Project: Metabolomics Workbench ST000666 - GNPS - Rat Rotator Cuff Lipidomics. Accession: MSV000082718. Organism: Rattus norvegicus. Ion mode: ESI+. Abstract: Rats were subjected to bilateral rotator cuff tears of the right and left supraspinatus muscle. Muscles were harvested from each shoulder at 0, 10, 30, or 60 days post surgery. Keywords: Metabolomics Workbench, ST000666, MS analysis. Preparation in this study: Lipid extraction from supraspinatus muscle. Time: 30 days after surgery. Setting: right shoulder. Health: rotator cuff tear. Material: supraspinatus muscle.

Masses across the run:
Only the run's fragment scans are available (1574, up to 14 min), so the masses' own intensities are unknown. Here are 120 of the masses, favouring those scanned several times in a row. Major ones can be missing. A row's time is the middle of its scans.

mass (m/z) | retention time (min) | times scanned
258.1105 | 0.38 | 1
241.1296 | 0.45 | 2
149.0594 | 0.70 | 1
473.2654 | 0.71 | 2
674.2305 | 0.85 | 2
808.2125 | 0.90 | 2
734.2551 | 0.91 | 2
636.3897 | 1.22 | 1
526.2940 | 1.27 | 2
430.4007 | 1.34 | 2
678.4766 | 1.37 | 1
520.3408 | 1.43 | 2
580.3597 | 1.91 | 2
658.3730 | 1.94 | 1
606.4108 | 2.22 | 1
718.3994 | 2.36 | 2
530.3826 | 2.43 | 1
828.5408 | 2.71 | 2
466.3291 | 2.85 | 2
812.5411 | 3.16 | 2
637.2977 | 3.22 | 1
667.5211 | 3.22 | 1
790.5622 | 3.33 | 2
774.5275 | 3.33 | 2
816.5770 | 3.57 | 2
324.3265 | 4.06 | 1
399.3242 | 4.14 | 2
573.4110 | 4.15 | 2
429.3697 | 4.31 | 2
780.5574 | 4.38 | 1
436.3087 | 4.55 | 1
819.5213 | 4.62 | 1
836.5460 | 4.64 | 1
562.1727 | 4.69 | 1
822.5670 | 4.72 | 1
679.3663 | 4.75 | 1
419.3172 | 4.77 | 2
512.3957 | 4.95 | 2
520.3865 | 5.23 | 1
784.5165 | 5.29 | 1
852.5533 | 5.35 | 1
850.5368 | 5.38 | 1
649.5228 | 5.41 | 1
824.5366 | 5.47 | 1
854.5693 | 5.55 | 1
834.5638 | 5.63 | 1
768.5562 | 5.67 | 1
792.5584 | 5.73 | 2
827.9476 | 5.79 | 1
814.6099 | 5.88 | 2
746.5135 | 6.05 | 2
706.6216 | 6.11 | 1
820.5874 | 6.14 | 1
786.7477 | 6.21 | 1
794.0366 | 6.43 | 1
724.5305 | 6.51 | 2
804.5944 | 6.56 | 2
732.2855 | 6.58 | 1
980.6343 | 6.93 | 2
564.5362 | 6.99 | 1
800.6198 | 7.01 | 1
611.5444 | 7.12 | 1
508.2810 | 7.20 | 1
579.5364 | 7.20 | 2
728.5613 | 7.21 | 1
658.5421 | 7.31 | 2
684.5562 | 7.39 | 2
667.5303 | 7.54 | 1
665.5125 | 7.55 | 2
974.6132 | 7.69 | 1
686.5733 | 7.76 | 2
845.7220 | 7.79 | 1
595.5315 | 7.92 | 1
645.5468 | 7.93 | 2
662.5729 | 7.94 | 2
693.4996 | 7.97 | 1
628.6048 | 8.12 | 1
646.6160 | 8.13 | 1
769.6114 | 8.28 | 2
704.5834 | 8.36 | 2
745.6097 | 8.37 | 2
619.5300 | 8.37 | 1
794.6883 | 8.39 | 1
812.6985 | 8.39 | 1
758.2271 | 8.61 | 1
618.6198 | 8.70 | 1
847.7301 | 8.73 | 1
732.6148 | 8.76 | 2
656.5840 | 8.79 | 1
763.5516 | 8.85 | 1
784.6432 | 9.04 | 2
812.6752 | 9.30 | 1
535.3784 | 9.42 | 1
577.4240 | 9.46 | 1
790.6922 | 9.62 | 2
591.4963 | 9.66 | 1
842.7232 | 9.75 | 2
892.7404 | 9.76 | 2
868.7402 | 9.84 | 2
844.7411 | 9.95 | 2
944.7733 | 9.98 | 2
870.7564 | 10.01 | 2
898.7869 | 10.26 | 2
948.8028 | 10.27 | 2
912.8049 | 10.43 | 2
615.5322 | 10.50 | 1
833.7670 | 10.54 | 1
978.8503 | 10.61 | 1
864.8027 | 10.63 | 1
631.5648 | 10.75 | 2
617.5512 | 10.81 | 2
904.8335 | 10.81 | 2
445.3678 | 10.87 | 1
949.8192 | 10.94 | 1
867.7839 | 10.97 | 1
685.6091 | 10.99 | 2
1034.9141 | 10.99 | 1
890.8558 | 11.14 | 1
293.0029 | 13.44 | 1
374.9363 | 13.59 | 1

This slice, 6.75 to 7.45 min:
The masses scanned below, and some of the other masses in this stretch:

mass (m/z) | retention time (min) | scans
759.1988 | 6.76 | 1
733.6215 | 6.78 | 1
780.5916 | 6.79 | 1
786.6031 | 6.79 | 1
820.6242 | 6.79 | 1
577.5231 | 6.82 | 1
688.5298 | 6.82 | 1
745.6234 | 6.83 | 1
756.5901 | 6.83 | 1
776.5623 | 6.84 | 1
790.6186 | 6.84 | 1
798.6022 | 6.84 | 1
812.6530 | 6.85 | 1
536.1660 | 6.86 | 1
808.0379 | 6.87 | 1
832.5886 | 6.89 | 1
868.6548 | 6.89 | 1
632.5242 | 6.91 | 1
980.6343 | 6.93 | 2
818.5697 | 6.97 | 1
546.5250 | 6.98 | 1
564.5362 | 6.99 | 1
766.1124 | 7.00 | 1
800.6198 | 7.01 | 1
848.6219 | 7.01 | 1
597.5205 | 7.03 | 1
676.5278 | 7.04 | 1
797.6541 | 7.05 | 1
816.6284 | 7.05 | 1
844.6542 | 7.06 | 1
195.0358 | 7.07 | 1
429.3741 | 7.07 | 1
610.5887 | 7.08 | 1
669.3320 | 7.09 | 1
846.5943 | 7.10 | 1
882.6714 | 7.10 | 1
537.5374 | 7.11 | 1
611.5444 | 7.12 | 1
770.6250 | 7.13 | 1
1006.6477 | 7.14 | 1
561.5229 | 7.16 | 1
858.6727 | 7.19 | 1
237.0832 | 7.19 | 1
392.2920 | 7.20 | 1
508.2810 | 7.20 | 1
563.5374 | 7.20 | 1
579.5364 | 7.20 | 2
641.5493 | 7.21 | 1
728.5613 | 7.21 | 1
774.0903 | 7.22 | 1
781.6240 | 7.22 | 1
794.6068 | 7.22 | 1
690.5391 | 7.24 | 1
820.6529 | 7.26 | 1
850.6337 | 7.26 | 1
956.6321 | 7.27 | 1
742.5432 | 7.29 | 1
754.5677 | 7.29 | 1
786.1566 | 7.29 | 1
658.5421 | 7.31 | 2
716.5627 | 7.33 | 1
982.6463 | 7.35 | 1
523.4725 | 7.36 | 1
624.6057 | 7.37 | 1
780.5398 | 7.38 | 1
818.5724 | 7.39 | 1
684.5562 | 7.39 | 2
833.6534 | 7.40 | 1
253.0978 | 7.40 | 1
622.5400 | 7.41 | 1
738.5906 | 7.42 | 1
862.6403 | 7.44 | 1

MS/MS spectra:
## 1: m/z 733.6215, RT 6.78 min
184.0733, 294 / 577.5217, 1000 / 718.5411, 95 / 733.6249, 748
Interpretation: C41H86N2O6P+; most likely C41H85N2O6P as [M+H]+. No structure assigned. Class: Sphingolipids.

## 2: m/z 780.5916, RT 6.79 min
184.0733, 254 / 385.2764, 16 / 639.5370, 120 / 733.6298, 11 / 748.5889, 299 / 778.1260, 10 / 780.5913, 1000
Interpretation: Best ion formula, uncertain: C45H83NO7P+. Class: Glycerophospholipids.

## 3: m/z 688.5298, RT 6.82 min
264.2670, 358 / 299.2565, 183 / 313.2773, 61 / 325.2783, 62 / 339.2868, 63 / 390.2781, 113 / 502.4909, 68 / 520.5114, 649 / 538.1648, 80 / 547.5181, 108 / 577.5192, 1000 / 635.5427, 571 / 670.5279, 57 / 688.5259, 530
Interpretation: C38H75NO7P+; most likely C38H74NO7P as [M+H]+. No structure assigned. A better scan would help confirm this.
Peaks:
- 390.2781 = C20H41NO4P+
- 520.5114 = C34H66NO2+
- 577.5192 = C37H69O4+
- 688.5259 = precursor

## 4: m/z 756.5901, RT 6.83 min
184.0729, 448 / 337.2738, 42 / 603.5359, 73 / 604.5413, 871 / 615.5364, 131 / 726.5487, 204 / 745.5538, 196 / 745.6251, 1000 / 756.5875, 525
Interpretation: Best ion formula, uncertain: C43H83NO7P+.
Peaks:
- 337.2738 = C21H37O3+
- 603.5359 = C39H71O4+
- 604.5413 = C35H75NO4P+
- 615.5364 = C40H71O4+
- 756.5875 = precursor

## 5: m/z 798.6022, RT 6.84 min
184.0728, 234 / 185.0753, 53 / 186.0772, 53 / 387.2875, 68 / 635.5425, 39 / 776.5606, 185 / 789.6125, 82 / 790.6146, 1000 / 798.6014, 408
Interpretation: Ion formula C45H85NO8P+; adduct and structure open. A better scan would help confirm this. Some main peaks are unassigned, so the spectrum may be mixed.

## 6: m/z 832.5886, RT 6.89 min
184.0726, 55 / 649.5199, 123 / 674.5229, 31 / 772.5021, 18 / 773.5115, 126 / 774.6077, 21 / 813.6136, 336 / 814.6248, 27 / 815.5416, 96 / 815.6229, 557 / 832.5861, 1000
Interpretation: Best ion formula, uncertain: C46H84NNaO8P+. A better scan would help confirm this.

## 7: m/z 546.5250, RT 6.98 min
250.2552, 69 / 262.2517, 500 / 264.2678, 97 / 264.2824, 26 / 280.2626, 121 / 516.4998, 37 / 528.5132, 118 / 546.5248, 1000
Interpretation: Ion formula C36H68NO2+; adduct and structure open. Another ion of the same compound would help confirm this.

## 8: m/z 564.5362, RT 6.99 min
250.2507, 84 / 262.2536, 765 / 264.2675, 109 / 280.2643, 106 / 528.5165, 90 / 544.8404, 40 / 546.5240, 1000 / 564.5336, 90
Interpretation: Tentatively the lipid Cer 36:2;O2 (C36H69NO3, [M+H]+).
Peaks:
- 262.2536 = C18H32N+
- 280.2643 = C18H34NO+
- 528.5165 = C36H66NO+
- 546.5240 = C36H68NO2+
- 564.5336 = precursor

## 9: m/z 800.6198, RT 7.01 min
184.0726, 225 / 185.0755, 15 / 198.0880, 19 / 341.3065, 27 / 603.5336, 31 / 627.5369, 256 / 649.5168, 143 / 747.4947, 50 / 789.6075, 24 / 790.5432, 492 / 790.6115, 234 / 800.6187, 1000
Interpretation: Best ion formula, uncertain: C45H87NO8P+. A better scan would help confirm this.

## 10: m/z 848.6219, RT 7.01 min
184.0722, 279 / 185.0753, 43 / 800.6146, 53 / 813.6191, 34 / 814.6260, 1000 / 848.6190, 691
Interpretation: Best ion formula, uncertain: C49H87NO8P+. A better scan would help confirm this.

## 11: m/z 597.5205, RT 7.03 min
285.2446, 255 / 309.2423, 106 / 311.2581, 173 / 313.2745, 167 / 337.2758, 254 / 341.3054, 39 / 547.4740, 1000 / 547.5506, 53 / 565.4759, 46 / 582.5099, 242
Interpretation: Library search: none. Tentative formulas, best first: C35H69N2O5+, score 0.63. Assuming C35H69N2O5+: assigned product ions: 337.2758 C21H37O3+, 313.2745 C19H37O3+, 311.2581 C19H35O3+, 309.2423 C19H33O3+.

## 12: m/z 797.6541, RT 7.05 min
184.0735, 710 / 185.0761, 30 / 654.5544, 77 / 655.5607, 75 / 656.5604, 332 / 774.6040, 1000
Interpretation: Best ion formula, uncertain: C46H90N2O6P+.

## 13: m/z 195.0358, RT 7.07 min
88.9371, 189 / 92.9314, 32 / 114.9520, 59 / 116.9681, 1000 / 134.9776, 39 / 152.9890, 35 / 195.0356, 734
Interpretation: Reads as inorganic or metal-containing ion.

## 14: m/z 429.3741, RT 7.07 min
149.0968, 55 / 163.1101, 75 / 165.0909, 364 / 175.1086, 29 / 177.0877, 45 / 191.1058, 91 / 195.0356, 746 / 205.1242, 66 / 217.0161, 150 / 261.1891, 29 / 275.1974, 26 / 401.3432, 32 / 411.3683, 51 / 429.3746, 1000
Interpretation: Ion formula C29H49O2+; adduct and structure open. A better scan would help confirm this.

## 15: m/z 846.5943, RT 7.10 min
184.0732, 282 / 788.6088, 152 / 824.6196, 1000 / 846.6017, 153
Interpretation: Best ion formula, uncertain: C47H86NNaO8P+. Another ion of the same compound would help confirm this. Some main peaks are unassigned, so the spectrum may be mixed.

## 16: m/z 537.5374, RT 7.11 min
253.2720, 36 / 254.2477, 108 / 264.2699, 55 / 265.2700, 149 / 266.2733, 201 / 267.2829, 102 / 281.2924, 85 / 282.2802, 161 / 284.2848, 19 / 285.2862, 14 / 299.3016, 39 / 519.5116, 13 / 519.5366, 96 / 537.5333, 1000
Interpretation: Best ion formula, uncertain: C34H69N2O2+.
Peaks:
- 254.2477 = C16H32NO+
- 264.2699 = C18H34N+
- 282.2802 = C18H36NO+
- 537.5333 = precursor
Structure candidates for C34H68N2O2 [M+H]+, most likely first:
- 0.20 N-(1-amino-3-hydroxyoctadec-4-en-2-yl)hexadecanamide, CCCCCCCCCCCCCC=CC(O)C(CN)NC(=O)CCCCCCCCCCCCCCC
- 0.80 other

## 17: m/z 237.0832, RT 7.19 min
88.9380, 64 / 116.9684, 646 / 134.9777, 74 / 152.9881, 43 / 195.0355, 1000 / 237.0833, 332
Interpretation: Reads as inorganic or metal-containing ion.

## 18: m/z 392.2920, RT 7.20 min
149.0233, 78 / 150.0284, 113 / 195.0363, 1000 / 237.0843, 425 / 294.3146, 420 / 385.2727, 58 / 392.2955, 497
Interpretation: Best ion formula, uncertain: C20H43NO4P+. A better scan would help confirm this.

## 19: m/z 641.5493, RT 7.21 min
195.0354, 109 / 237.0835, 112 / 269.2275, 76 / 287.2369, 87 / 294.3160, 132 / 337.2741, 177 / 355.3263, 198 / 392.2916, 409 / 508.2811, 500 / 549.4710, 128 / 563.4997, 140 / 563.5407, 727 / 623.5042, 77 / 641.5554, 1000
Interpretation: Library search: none. No confident formula. Neutral losses: C6H6 to 563.4997.

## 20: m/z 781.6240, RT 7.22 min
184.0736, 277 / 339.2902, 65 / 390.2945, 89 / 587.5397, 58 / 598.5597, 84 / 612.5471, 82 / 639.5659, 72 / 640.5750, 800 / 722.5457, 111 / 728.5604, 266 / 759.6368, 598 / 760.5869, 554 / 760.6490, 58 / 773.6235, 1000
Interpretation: Best ion formula, uncertain: C43H87N2NaO6P+. A better scan would help confirm this.

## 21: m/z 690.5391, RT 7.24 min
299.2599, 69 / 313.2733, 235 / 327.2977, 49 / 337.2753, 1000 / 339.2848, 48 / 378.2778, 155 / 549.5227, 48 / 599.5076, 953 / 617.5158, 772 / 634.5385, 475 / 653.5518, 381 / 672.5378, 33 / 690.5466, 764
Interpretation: Reads as inorganic or metal-containing ion.

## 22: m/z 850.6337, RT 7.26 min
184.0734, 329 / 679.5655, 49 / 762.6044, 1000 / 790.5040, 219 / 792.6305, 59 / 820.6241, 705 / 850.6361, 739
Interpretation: Best ion formula, uncertain: C49H89NO8P+.
Peaks:
- 792.6305 = C47H87NO6P+
- 820.6241 = C48H87NO7P+
- 850.6361 = precursor

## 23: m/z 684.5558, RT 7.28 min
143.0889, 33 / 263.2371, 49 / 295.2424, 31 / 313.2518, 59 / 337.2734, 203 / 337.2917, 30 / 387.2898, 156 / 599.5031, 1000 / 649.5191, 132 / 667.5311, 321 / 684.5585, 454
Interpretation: Fragments are those of a diacylglycerol. Mass fits DG 18:2_22:5, C43H70O5, as [M+NH4]+. Chain lengths come from the fragments; sn-positions and double-bond positions are open.
Peaks:
- 263.2371 = C18H31O+
- 313.2518 = C22H33O+
- 337.2734 = C21H37O3+
- 387.2898 = C25H39O3+
- 599.5031 = C39H67O4+
- 649.5191 = C43H69O4+
- 667.5311 = C43H71O5+
- 684.5585 = precursor

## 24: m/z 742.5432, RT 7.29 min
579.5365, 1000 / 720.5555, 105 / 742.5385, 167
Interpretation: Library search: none. Tentative formulas, best first: C48H72NO5+, score 0.17; C41H77NO8P+, score 0.11.

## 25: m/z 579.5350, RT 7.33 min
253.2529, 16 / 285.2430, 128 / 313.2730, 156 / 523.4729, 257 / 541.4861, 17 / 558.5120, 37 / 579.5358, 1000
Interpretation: Best ion formula, uncertain: C37H71O4+.
Peaks:
- 253.2529 = C17H33O+
- 285.2430 = C17H33O3+
- 313.2730 = C19H37O3+
- 523.4729 = C33H63O4+
- 579.5358 = precursor

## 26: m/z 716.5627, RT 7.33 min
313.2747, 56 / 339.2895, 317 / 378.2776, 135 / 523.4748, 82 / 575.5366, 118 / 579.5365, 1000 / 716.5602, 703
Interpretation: Best ion formula, uncertain: C40H79NO7P+. A better scan would help confirm this.
Peaks:
- 313.2747 = C19H37O3+
- 339.2895 = C21H39O3+
- 378.2776 = C19H41NO4P+
- 523.4748 = C33H63O4+
- 579.5365 = C37H71O4+
- 716.5602 = precursor

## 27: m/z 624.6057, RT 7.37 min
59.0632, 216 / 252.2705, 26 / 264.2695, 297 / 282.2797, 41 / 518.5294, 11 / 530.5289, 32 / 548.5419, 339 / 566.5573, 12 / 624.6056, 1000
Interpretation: Reads as inorganic or metal-containing ion. A better scan would help confirm this.

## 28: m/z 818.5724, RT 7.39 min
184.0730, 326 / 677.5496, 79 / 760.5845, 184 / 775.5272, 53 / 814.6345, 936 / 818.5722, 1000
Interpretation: Best ion formula, uncertain: C47H81NO8P+. A better scan would help confirm this.

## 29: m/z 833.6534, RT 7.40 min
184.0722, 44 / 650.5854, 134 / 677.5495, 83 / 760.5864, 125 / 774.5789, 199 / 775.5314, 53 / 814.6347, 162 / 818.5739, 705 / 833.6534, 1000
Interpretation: Ion formula C47H91N2NaO6P+; adduct and structure open.

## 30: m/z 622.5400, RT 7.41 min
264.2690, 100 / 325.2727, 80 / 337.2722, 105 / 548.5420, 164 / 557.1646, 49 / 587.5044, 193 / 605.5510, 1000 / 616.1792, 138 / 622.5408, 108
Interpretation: Ion formula C38H72NO5+; adduct and structure open. Some main peaks are unassigned, so the spectrum may be mixed.

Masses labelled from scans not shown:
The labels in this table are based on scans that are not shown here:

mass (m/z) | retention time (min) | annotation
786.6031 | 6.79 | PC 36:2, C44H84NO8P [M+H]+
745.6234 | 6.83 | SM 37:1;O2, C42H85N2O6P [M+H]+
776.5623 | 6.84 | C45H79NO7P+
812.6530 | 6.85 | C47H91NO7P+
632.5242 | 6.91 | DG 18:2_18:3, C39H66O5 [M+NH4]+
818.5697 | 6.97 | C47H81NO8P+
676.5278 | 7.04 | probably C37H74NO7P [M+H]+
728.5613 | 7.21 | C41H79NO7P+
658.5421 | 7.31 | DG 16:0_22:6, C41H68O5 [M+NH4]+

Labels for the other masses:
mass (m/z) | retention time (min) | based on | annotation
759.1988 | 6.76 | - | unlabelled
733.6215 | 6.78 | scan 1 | probably C41H85N2O6P [M+H]+
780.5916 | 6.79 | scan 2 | tentatively C45H83NO7P+
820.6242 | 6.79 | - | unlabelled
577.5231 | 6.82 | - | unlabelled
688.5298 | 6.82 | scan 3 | probably C38H74NO7P [M+H]+
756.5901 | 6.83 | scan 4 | tentatively C43H83NO7P+
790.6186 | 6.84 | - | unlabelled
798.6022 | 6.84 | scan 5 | probably C45H85NO8P+ (the spectrum may be mixed)
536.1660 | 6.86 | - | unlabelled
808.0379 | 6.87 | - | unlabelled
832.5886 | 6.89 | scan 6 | tentatively C46H84NNaO8P+
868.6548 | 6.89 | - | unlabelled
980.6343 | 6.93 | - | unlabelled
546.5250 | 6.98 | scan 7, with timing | probably [M+H-H2O]+ of the molecule that gives 564.5362 (tentatively Cer 36:2;O2)
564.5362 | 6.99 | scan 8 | tentatively Cer 36:2;O2, C36H69NO3 [M+H]+
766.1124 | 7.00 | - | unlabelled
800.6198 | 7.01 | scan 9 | tentatively C45H87NO8P+
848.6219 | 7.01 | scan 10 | tentatively C49H87NO8P+
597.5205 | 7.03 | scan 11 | unlabelled
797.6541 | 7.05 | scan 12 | tentatively C46H90N2O6P+
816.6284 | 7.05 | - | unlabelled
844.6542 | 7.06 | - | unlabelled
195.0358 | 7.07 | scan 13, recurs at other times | probably an inorganic or metal-containing ion (perhaps background, or a peak's tail)
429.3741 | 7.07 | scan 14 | probably C29H49O2+
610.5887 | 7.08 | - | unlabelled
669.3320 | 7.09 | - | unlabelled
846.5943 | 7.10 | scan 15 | tentatively C47H86NNaO8P+ (the spectrum may be mixed)
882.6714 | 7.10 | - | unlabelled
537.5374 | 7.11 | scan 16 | tentatively C34H69N2O2+
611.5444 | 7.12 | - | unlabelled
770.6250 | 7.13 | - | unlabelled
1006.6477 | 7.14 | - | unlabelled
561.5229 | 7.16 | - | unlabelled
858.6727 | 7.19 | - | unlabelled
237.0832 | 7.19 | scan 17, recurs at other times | probably an inorganic or metal-containing ion (perhaps background, or a peak's tail)
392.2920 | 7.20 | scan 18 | tentatively C20H43NO4P+
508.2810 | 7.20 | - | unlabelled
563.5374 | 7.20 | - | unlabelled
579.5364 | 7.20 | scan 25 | tentatively C37H71O4+
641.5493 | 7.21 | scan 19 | unlabelled
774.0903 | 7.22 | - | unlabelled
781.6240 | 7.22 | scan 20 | tentatively C43H87N2NaO6P+
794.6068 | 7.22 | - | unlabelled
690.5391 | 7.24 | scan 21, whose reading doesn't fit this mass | unlabelled
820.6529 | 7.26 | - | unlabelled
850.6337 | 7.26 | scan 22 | tentatively C49H89NO8P+
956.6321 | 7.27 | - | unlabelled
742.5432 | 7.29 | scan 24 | unlabelled
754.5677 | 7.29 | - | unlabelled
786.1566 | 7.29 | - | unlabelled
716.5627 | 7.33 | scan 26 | tentatively C40H79NO7P+
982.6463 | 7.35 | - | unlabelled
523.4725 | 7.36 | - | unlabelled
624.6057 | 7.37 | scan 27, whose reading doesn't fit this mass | unlabelled
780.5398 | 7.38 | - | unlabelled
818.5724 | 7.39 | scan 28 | tentatively C47H81NO8P+
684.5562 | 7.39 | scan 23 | DG 18:2_22:5, C43H70O5 [M+NH4]+
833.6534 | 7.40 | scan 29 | probably C47H91N2NaO6P+
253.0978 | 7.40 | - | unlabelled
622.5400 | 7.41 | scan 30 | probably C38H72NO5+ (the spectrum may be mixed)
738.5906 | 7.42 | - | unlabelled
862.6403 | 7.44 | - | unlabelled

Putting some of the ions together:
- At 6.99 min, 2 masses probably come from one molecule, tentatively Cer 36:2;O2 (C36H69NO3): 564.5362 [M+H]+ and 546.5250 [M+H-H2O]+.